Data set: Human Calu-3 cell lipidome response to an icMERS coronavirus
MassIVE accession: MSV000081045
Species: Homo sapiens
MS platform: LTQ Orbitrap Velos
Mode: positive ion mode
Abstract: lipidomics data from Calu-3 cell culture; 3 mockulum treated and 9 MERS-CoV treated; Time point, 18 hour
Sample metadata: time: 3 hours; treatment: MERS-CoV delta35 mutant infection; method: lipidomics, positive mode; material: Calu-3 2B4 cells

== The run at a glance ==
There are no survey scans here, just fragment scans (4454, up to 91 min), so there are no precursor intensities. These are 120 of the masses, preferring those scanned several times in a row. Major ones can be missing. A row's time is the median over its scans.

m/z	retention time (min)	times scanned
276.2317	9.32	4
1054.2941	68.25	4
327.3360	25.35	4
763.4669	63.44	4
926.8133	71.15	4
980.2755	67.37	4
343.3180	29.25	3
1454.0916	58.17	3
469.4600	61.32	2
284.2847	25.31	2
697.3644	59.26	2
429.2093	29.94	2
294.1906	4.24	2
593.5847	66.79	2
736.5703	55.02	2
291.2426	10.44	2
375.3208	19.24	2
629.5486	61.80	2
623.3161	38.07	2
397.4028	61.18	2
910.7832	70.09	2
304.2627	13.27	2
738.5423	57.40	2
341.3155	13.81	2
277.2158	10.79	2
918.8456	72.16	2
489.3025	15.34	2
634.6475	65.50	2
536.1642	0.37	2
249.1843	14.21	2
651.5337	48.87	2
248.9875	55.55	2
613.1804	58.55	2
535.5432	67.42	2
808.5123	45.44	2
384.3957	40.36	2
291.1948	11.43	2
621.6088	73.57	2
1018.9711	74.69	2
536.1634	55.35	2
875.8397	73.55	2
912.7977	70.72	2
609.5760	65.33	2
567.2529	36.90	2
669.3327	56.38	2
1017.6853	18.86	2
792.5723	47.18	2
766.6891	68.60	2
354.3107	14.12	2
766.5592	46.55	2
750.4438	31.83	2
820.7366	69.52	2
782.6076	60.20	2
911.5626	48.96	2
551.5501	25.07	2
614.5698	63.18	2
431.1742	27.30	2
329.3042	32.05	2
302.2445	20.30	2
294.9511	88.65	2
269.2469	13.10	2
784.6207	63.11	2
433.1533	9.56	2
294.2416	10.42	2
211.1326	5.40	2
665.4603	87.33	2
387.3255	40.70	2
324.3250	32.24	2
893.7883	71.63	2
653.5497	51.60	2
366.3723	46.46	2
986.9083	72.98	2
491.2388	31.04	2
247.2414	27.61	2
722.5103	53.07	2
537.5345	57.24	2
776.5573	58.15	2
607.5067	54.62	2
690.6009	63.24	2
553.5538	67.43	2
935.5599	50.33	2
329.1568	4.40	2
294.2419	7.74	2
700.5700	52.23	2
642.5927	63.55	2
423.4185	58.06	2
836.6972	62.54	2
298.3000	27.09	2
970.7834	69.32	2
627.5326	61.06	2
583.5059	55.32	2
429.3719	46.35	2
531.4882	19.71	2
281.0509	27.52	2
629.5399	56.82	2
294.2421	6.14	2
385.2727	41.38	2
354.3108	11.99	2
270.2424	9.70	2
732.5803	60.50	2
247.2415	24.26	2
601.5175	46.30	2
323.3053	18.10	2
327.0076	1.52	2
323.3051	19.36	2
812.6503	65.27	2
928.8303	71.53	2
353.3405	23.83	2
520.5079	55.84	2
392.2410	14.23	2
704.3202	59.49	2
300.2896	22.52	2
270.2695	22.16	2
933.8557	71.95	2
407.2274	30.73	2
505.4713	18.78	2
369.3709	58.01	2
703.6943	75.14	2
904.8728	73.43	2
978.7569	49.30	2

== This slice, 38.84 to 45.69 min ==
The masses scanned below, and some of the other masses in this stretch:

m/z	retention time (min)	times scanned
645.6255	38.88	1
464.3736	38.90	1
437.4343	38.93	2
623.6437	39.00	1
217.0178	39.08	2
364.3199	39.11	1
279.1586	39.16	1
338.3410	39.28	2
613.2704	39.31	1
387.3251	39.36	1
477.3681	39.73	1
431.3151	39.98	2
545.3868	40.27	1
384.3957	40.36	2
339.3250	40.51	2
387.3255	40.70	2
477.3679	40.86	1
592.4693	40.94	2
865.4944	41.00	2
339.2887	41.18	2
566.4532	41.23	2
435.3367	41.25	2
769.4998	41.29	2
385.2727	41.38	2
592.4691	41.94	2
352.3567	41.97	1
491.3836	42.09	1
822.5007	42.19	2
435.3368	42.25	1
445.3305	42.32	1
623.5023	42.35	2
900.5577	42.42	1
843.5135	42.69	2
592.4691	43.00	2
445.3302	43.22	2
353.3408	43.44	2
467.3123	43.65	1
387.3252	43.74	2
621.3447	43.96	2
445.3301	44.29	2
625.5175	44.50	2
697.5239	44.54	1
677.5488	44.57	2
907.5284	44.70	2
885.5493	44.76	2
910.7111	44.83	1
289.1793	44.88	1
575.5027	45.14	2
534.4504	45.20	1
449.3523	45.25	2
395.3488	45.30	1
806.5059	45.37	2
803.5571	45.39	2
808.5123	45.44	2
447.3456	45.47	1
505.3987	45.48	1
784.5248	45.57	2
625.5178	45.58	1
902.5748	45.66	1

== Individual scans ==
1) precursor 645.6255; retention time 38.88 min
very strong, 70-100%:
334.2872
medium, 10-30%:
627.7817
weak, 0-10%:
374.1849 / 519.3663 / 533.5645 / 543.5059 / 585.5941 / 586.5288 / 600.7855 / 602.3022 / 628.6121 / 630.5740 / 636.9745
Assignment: Best ion formula, uncertain: C40H82N2NaO2+. Another ion of the same compound would help confirm this.

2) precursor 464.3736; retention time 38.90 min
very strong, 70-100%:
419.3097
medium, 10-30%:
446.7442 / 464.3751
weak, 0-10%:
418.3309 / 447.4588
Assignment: Best ion formula, uncertain: C28H50NO4+. This scan alone may not settle the call. Some main peaks are unassigned, so the spectrum may be mixed.

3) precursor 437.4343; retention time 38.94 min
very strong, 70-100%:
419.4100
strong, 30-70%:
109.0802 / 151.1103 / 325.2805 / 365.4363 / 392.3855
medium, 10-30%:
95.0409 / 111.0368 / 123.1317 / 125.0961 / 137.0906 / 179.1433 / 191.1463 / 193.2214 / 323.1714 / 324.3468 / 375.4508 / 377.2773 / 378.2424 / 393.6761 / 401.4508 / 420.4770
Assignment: Best ion formula, uncertain: C29H57O2+. This scan alone may not settle the call. Some main peaks are unassigned, so the spectrum may be mixed.

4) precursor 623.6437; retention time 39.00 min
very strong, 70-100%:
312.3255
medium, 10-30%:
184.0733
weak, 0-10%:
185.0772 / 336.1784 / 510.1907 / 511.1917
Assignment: Best ion formula, uncertain: C40H83N2O2+.
Peaks:
312.3255 C20H42NO+

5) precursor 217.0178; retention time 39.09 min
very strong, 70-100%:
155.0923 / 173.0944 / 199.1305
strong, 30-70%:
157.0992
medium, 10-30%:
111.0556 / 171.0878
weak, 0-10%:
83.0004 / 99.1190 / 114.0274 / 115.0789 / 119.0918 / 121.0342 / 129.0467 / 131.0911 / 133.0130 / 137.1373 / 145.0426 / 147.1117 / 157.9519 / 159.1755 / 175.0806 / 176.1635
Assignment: No confident match or formula.

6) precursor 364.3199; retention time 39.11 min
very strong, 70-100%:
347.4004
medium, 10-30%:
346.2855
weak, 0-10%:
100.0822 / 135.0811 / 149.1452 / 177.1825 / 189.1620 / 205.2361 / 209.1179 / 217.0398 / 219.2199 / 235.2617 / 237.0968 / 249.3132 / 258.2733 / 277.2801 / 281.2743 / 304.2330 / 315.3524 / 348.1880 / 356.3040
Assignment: Best ion formula, uncertain: C23H42NO2+. Some main peaks are unassigned, so the spectrum may be mixed.

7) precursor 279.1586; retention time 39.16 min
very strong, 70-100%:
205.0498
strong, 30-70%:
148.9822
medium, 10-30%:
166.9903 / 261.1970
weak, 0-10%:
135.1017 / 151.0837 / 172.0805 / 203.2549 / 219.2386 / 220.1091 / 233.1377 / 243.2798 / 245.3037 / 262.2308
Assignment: Ion formula C16H23O4+; adduct and structure open. This scan alone may not settle the call. Some main peaks are unassigned, so the spectrum may be mixed.

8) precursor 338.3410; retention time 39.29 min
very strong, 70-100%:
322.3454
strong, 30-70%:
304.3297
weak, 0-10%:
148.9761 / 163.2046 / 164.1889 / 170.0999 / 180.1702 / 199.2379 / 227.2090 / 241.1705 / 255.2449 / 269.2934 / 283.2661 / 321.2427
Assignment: Best ion formula, uncertain: C22H44NO+.

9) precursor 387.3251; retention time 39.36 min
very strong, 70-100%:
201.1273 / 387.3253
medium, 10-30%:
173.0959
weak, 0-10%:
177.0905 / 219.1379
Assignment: Best ion formula, uncertain: C26H43O2+.
Peaks:
173.0959 C12H13O+
201.1273 C14H17O+
219.1379 C14H19O2+
387.3253 C26H43O2+ precursor

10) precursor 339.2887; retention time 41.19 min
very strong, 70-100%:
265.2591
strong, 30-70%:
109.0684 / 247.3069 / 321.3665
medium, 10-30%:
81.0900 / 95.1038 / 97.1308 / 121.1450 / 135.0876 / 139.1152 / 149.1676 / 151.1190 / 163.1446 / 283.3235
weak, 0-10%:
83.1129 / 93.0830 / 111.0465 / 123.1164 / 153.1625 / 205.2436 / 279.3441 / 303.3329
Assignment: Ion formula C21H39O3+; adduct and structure open. This scan alone may not settle the call.

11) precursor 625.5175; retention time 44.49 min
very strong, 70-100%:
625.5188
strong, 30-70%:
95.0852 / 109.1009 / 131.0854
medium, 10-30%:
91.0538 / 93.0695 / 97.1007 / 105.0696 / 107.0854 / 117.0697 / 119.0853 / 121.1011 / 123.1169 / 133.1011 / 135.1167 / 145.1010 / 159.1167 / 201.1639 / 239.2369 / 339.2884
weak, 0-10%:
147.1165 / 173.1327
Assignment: Ion C41H69O4+, likely [M+H-H2O]+ of C41H70O5; structure open. Class: Glycerolipids.
Peaks:
91.0538 C7H7+
93.0695 C7H9+
95.0852 C7H11+
97.1007 C7H13+
105.0696 C8H9+
107.0854 C8H11+
109.1009 C8H13+
117.0697 C9H9+
119.0853 C9H11+
121.1011 C9H13+
123.1169 C9H15+
131.0854 C10H11+
133.1011 C10H13+
135.1167 C10H15+
145.1010 C11H13+
147.1165 C11H15+
159.1167 C12H15+
173.1327 C13H17+
201.1639 C15H21+
239.2369 C16H31O+
339.2884 C21H39O3+
625.5188 C41H69O4+ precursor

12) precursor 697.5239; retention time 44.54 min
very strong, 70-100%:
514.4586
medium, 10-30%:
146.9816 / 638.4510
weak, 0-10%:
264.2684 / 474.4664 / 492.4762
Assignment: [M+Na]+ of SM 32:1;O2, C37H75N2O6P.
Peaks:
146.9816 C2H5NaO4P+
514.4586 C32H61NNaO2+
638.4510 C34H66NNaO6P+

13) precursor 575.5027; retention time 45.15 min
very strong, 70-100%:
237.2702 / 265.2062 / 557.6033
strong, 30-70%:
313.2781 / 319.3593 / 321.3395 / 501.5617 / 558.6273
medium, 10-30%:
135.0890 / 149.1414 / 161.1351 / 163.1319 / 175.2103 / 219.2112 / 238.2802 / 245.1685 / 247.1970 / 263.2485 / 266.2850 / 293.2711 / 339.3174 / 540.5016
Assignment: Best ion formula, uncertain: C37H67O4+. This scan alone may not settle the call.

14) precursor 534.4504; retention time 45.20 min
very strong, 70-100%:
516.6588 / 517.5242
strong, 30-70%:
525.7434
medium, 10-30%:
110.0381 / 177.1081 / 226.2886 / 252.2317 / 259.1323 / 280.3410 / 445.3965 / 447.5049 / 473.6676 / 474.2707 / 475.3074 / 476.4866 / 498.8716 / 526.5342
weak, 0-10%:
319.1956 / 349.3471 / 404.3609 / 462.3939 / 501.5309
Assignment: Best ion formula, uncertain: C33H60NO4+. Some main peaks are unassigned, so the spectrum may be mixed.

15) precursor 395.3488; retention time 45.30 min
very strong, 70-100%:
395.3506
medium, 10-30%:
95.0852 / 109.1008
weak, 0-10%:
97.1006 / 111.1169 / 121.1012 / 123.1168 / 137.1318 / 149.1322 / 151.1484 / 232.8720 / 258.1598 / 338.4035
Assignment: Best ion formula, uncertain: C25H47O3+.
Peaks:
95.0852 C7H11+
97.1006 C7H13+
109.1008 C8H13+
111.1169 C8H15+
121.1012 C9H13+
123.1168 C9H15+
137.1318 C10H17+
149.1322 C11H17+
151.1484 C11H19+
395.3506 C25H47O3+ precursor

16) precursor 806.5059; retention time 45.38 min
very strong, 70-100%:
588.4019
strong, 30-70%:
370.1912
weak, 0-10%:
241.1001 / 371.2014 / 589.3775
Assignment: Ion C48H69N3NaO6+, likely [M+Na]+ of C48H69N3O6; structure open. Class: Benzene and substituted derivatives. This scan alone may not settle the call.
Peaks:
241.1001 C19H13+
370.1912 C24H24N3O+

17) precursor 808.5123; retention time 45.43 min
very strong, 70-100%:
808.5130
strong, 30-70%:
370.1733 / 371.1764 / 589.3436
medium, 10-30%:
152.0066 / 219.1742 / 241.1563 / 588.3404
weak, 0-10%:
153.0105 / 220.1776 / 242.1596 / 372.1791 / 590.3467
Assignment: Tentatively Irganox 3114, CC(C)(C)c1cc(Cn2c(=O)n(Cc3cc(C(C)(C)C)c(O)c(C(C)(C)C)c3)c(=O)n(Cc3cc(C(C)(C)C)c(O)c(C(C)(C)C)c3)c2=O)cc(C(C)(C)C)c1O (C48H69N3O6, [M+Na]+). The selected precursor is its M+2 isotope peak.

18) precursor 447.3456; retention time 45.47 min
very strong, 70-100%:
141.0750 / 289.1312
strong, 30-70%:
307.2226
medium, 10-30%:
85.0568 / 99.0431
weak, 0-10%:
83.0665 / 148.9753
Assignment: Ion C28H47O4+, likely [M+H]+ of C28H46O4; structure open. Some main peaks are unassigned, so the spectrum may be mixed.

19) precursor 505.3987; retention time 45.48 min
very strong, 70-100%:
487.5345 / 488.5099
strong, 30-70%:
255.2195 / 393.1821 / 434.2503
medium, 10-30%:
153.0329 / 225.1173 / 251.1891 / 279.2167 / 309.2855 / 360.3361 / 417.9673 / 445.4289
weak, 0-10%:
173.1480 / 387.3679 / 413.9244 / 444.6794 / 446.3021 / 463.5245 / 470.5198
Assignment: Best ion formula, uncertain: C30H53N2O4+. This scan alone may not settle the call.

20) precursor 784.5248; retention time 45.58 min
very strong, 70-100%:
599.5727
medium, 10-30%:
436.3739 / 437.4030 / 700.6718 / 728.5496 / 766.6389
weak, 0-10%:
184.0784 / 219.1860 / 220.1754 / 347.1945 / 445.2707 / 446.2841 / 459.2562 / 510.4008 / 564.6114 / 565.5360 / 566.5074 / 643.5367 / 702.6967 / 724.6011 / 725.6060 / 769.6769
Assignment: Best ion formula, uncertain: C48H70N3O6+. Another ion of the same compound would help confirm this. Some main peaks are unassigned, so the spectrum may be mixed.

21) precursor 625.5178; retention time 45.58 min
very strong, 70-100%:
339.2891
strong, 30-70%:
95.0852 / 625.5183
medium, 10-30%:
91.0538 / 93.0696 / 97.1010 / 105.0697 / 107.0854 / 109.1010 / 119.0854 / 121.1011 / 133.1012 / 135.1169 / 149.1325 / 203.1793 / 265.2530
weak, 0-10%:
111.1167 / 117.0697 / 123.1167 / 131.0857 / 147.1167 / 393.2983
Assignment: Ion C41H69O4+, likely [M+H-H2O]+ of C41H70O5; structure open.
Peaks:
91.0538 C7H7+
93.0696 C7H9+
95.0852 C7H11+
97.1010 C7H13+
105.0697 C8H9+
107.0854 C8H11+
109.1010 C8H13+
111.1167 C8H15+
117.0697 C9H9+
119.0854 C9H11+
121.1011 C9H13+
123.1167 C9H15+
131.0857 C10H11+
133.1012 C10H13+
135.1169 C10H15+
147.1167 C11H15+
149.1325 C11H17+
203.1793 C15H23+
265.2530 C18H33O+
339.2891 C21H39O3+
393.2983 C24H41O4+
625.5183 C41H69O4+ precursor

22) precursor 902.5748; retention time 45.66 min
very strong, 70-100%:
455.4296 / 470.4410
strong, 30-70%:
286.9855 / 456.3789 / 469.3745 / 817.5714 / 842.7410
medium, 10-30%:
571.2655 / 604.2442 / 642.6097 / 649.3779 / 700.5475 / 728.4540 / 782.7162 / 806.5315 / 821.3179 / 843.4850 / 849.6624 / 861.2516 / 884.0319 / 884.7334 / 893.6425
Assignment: Best ion formula, uncertain: C47H85NO13P+. Another ion of the same compound would help confirm this.

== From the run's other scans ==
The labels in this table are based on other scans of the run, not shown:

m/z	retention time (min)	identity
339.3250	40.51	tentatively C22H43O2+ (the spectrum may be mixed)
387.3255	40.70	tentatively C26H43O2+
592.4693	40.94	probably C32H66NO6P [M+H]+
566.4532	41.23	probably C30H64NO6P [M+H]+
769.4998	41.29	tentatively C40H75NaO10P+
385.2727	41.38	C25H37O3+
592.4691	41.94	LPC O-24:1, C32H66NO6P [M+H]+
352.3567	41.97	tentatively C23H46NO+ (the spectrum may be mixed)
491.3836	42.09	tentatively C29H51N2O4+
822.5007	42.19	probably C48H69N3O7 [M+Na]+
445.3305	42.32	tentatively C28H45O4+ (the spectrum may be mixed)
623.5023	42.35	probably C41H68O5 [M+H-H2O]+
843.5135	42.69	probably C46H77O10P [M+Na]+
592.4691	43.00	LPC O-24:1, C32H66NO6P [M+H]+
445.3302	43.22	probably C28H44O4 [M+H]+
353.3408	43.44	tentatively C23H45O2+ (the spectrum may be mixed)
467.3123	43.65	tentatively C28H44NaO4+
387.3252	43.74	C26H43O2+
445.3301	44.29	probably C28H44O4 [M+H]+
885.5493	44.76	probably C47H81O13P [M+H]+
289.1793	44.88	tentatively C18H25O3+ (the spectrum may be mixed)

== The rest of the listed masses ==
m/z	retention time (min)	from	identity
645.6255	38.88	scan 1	tentatively C40H82N2NaO2+
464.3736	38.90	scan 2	tentatively C28H50NO4+ (the spectrum may be mixed)
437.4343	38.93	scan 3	tentatively C29H57O2+ (the spectrum may be mixed)
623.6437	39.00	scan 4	tentatively C40H83N2O2+
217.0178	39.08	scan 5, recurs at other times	unknown (perhaps background, or a peak's tail)
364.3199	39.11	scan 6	tentatively C23H42NO2+ (the spectrum may be mixed)
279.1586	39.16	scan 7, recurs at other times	probably C16H23O4+ (the spectrum may be mixed) (perhaps background, or a peak's tail)
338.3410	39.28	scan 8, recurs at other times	tentatively C22H44NO+ (perhaps background, or a peak's tail)
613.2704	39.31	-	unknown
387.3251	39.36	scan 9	tentatively C26H43O2+
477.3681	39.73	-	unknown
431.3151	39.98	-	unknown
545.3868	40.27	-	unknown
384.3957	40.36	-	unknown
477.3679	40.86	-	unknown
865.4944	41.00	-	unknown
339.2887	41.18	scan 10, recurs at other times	probably C21H39O3+ (perhaps background, or a peak's tail)
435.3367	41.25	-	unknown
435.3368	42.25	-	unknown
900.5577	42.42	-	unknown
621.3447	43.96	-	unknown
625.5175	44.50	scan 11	probably C41H70O5 [M+H-H2O]+
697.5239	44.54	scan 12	SM 32:1;O2, C37H75N2O6P [M+Na]+
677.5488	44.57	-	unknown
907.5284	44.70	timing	probably [M+Na]+ of the molecule that gives 885.5493 (C47H81O13P)
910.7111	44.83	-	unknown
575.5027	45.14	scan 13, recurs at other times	tentatively C37H67O4+ (perhaps background, or a peak's tail)
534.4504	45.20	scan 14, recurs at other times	tentatively C33H60NO4+ (the spectrum may be mixed) (perhaps background, or a peak's tail)
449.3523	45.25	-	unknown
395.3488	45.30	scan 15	tentatively C25H47O3+
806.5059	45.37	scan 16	probably C48H69N3O6 [M+Na]+
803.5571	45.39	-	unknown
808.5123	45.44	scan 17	perhaps an isotope peak of C48H69N3NaO6+
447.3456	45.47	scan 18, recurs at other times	probably C28H46O4 [M+H]+ (the spectrum may be mixed) (perhaps background, or a peak's tail)
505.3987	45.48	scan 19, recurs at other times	tentatively C30H53N2O4+ (perhaps background, or a peak's tail)
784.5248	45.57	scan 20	tentatively C48H70N3O6+ (the spectrum may be mixed)
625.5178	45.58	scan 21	probably C41H70O5 [M+H-H2O]+
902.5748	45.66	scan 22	tentatively C47H85NO13P+

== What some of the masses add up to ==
- At 44.76 min, 2 masses probably come from one molecule, C47H81O13P: 885.5493 [M+H]+ and 907.5284 [M+Na]+.